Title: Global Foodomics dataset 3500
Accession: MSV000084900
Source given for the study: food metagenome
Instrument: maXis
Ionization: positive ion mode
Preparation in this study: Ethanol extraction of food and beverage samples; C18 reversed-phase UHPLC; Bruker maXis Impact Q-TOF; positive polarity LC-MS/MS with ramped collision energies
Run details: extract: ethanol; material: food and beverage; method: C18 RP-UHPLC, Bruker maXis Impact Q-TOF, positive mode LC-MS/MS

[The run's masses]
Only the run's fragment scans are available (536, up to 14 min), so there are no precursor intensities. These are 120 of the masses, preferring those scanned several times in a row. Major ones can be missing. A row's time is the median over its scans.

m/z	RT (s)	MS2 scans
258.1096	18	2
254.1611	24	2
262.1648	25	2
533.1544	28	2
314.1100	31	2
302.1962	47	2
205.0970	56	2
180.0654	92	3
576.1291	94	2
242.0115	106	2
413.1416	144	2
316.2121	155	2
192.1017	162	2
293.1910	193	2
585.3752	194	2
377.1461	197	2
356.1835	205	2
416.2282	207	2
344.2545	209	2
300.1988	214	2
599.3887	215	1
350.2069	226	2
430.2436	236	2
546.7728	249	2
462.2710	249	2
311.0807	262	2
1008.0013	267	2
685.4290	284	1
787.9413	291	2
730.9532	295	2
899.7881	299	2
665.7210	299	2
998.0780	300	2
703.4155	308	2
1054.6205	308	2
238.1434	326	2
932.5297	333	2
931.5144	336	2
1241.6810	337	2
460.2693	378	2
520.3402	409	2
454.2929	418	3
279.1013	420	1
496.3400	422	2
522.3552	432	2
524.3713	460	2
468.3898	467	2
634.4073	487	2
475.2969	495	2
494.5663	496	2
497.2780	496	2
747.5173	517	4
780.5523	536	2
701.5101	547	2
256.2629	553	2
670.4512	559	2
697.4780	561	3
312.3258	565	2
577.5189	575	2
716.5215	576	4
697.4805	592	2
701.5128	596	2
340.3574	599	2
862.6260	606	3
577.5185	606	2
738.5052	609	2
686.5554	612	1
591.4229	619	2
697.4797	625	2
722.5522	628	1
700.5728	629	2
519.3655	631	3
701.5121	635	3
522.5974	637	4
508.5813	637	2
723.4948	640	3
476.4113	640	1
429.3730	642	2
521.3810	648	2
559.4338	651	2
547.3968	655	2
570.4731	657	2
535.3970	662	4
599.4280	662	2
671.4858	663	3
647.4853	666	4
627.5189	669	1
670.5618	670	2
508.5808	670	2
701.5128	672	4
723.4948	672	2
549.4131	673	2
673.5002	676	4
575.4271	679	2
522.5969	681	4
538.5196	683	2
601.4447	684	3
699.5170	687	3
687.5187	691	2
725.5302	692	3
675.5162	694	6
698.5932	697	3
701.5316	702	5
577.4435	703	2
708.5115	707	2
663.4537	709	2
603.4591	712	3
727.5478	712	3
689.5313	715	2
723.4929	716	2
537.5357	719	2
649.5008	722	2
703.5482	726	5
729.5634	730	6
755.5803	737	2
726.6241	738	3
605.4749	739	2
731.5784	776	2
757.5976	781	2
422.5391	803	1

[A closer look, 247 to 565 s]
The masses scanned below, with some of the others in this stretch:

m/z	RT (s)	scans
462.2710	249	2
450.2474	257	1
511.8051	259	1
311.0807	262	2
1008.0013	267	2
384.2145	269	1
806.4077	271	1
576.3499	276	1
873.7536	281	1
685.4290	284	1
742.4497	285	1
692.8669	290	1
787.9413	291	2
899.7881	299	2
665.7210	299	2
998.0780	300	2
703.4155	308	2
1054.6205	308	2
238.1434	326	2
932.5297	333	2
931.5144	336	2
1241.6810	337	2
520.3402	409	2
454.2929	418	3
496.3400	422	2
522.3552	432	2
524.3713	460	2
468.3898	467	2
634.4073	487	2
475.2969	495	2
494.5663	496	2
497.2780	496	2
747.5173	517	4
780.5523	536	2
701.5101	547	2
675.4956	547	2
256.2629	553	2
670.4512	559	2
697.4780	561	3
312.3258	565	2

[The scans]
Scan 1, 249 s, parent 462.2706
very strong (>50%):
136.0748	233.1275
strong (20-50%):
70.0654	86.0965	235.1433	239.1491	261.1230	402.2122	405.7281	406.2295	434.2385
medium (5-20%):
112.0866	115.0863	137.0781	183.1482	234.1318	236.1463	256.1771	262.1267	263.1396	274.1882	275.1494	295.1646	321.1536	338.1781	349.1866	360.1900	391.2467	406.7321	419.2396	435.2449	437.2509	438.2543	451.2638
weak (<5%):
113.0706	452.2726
Mass differences fit C2H4 to 434.2385. Small ions: 115.0863 C5H11N2O+, 112.0866 C5H10N3+, 86.0965 C5H12N+, 70.0654 C4H8N+.

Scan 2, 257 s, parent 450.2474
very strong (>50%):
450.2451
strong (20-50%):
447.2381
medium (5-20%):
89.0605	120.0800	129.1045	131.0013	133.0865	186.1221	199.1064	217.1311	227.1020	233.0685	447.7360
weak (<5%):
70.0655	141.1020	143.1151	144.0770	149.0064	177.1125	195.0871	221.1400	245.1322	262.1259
Small ions: 141.1020 C7H13N2O+, 120.0800 C8H10N+, 70.0655 C4H8N+.

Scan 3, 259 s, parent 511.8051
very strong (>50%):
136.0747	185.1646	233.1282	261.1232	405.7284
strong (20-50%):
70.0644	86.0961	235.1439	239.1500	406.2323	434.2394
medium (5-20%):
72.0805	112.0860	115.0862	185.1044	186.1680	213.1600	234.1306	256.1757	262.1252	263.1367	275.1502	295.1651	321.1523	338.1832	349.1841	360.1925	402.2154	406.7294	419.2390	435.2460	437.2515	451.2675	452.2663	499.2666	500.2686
Small ions: 115.0862 C5H11N2O+, 112.0860 C5H10N3+, 86.0961 C5H12N+, 72.0805 C4H10N+, 70.0644 C4H8N+.

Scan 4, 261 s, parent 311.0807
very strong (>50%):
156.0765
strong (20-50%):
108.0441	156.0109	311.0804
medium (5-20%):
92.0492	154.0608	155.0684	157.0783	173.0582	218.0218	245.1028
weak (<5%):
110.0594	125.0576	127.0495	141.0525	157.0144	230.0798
Likely Sulfadimethoxine, COc1cc(NS(=O)(=O)c2ccc(N)cc2)nc(OC)n1 (C12H14N4O4S, [M+H]+). Confidence 0.79.
Candidates for C12H14N4O4S [M+H]+, with the chance of each: Sulfadimethoxine, COc1cc(NS(=O)(=O)c2ccc(N)cc2)nc(OC)n1 0.79; sulphamoprine, COc1cc(OC)nc(NS(=O)(=O)c2ccc(N)cc2)n1 0.09; Sulfadoxine, COc1ncnc(NS(=O)(=O)c2ccc(N)cc2)c1OC 0.05; other 0.07

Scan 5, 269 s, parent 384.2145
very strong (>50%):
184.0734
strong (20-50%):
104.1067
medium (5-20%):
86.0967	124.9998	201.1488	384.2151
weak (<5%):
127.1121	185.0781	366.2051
Tentatively the lipid LPC 8:0 (C16H34NO7P, [M+H]+). Confidence 0.61.

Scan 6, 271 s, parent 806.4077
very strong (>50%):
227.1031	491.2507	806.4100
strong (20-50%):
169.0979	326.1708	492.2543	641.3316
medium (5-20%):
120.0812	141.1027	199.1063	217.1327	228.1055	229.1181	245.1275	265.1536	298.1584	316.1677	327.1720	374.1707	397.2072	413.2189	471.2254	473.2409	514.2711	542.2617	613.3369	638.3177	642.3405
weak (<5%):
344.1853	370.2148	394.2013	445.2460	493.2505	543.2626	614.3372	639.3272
Peaks explained: 316.1677 C22H22NO+, 141.1027 C7H13N2O+. [M+H]+ of C41H55N7O10; probably CC(N)C(=O)N1CCCC1C(=O)NC(Cc1ccccc1)C(=O)N1CCCC1C(=O)NC(CCC(=O)O)C(=O)NC(C(=O)NC(Cc1ccccc1)C(=O)O)C(C)C or a near isomer. Confidence 0.74.

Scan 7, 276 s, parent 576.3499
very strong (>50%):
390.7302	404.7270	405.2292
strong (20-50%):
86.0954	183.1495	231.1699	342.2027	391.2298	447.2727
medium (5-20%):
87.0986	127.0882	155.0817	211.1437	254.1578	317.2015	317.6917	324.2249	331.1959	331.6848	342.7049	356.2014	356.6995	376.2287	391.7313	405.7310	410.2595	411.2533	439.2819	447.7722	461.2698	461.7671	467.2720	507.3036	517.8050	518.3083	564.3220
Small ions: 86.0954 C5H12N+.

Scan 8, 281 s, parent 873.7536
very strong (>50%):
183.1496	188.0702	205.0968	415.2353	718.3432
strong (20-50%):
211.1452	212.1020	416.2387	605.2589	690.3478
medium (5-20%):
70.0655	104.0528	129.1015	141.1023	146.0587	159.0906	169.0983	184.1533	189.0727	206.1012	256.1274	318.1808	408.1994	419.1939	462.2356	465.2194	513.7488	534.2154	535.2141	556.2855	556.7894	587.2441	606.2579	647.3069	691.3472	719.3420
Small ions: 159.0906 C10H11N2+, 141.1023 C7H13N2O+, 70.0655 C4H8N+.

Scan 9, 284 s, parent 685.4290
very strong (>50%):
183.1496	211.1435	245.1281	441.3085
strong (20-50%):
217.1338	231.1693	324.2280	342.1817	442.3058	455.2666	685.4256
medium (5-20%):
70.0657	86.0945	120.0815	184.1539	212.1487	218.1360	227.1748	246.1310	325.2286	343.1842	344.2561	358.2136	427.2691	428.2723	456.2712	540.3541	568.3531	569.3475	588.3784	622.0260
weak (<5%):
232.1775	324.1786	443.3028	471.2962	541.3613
Fragments: 245.1281 C14H17N2O2+, 211.1435 C11H19N2O2+, 183.1496 C10H19N2O+. Tentatively CCC(C)C(NC(=O)C(NC(=O)C1CCCN1C(=O)C(Cc1ccccc1)NC(=O)C1CCCN1)C(C)CC)C(=O)NC(C(=O)O)C(C)C or a related isomer (C36H56N6O7, [M+H]+). Confidence 0.52. Likely class: Polypeptides.
Candidates for C36H56N6O7 [M+H]+, with the chance of each: CCC(C)C(NC(=O)C(NC(=O)C1CCCN1C(=O)C(Cc1ccccc1)NC(=O)C1CCCN1)C(C)CC)C(=O)NC(C(=O)O)C(C)C 0.16; other 0.84

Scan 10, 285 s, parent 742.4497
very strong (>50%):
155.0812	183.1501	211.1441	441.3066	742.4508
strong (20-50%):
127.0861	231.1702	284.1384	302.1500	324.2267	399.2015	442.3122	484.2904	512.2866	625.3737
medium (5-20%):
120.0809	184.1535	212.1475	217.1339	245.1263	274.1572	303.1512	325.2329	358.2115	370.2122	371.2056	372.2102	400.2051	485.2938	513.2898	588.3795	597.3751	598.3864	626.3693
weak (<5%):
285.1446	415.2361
Assigned ions: 441.3066 C22H41N4O5+, 324.2267 C17H30N3O3+, 211.1441 C11H19N2O2+, 155.0812 C7H11N2O2+. Tentatively CCC(C)C(NC(=O)C(NC(=O)C1CCCN1C(=O)C(Cc1ccccc1)NC(=O)C1CCCN1C(=O)CN)C(C)CC)C(=O)NC(C(=O)O)C(C)C or a related isomer (C38H59N7O8, [M+H]+). Confidence 0.52.
Candidates for C38H59N7O8 [M+H]+, with the chance of each: CCC(C)C(NC(=O)C(NC(=O)C1CCCN1C(=O)C(Cc1ccccc1)NC(=O)C1CCCN1C(=O)CN)C(C)CC)C(=O)NC(C(=O)O)C(C)C 0.42; CCC(C)C(NC(=O)C1CCCN1C(=O)C(Cc1ccccc1)NC(=O)C1CCCN1C(=O)CN)C(=O)NC(CC(C)C)C(=O)NC(C(=O)O)C(C)C 0.12; other 0.46

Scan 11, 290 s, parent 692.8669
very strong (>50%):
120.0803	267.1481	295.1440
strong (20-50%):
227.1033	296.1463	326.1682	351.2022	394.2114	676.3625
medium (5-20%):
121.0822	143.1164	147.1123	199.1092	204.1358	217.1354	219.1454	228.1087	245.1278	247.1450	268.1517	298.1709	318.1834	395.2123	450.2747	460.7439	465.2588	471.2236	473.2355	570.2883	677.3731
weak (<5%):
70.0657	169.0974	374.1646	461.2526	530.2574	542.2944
Small ions: 147.1123 C6H15N2O2+, 120.0803 C8H10N+.

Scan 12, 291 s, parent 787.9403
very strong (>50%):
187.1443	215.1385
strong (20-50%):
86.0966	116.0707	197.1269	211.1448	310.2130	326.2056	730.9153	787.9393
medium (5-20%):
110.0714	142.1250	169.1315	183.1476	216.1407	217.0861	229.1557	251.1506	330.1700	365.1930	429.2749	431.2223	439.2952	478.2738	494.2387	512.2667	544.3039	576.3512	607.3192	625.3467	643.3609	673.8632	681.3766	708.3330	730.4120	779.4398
Small ions: 116.0707 C5H10NO2+, 86.0966 C5H12N+.

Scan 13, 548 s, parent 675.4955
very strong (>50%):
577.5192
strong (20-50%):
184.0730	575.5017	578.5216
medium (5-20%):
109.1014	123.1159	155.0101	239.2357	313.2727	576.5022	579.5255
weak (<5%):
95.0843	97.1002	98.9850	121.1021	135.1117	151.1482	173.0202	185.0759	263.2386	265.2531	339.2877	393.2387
Mass differences fit H3PO4 to 577.5192. Small ions: 123.1159 C9H15+, 109.1014 C8H13+.

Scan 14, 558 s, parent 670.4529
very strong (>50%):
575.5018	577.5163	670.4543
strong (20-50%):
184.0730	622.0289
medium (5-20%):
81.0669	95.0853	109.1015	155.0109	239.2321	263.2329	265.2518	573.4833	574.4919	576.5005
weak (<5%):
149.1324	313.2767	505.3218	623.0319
Small ions: 109.1015 C8H13+, 95.0853 C7H11+.

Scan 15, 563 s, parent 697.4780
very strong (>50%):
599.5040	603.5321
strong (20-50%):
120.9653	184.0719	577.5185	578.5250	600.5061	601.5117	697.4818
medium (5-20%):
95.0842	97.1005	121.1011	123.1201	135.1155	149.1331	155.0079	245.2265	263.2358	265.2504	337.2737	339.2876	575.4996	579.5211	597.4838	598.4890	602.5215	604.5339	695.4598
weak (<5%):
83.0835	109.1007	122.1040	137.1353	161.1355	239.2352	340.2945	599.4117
Assigned ions: 575.4996 C35H68NaO4+, 337.2737 C21H37O3+, 265.2504 C16H34NaO+, 263.2358 C18H31O+, 135.1155 C10H15+, 97.1005 C7H13+. Tentative composition C37H71NaO8P+.

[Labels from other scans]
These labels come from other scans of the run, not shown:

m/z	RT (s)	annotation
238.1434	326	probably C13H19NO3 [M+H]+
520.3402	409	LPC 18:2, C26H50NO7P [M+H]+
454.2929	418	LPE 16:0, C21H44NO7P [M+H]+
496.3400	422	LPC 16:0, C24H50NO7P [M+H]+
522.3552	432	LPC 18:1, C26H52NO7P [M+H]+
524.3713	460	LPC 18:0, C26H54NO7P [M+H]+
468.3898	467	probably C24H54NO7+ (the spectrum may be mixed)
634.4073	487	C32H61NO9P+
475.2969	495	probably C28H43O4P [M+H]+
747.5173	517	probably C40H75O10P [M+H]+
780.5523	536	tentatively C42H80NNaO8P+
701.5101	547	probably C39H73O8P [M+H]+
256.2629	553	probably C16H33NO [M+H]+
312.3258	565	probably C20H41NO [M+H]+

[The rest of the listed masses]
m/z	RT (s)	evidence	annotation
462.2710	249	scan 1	not assigned
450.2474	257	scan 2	not assigned
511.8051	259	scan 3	not assigned
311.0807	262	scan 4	likely Sulfadimethoxine, C12H14N4O4S [M+H]+, often an added standard
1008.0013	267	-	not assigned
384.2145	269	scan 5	tentatively LPC 8:0, C16H34NO7P [M+H]+
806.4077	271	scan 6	likely CC(N)C(=O)N1CCCC1C(=O)NC(Cc1ccccc1)C(=O)N1CCCC1C(=O)NC(CCC(=O)O)C(=O)NC(C(=O)NC(Cc1ccccc1)C(=O)O)C(C)C or an isomer, C41H55N7O10 [M+H]+
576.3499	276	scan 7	not assigned
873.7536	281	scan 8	not assigned
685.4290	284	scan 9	tentatively CCC(C)C(NC(=O)C(NC(=O)C1CCCN1C(=O)C(Cc1ccccc1)NC(=O)C1CCCN1)C(C)CC)C(=O)NC(C(=O)O)C(C)C or an isomer, C36H56N6O7 [M+H]+
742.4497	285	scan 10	tentatively CCC(C)C(NC(=O)C(NC(=O)C1CCCN1C(=O)C(Cc1ccccc1)NC(=O)C1CCCN1C(=O)CN)C(C)CC)C(=O)NC(C(=O)O)C(C)C or an isomer, C38H59N7O8 [M+H]+
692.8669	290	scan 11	not assigned
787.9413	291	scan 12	not assigned
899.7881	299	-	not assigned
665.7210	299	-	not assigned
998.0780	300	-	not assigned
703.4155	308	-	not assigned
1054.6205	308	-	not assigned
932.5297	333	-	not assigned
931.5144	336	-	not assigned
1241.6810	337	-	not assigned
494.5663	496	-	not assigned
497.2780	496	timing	probably [M+Na]+ of the molecule that gives 475.2969 (C28H43O4P)
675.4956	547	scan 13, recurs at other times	not assigned (perhaps background, or a peak's tail)
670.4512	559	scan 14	not assigned
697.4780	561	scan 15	tentatively C37H71NaO8P+

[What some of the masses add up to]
- At 495 s, 2 masses probably come from one molecule, C28H43O4P: 475.2969 [M+H]+ and 497.2780 [M+Na]+.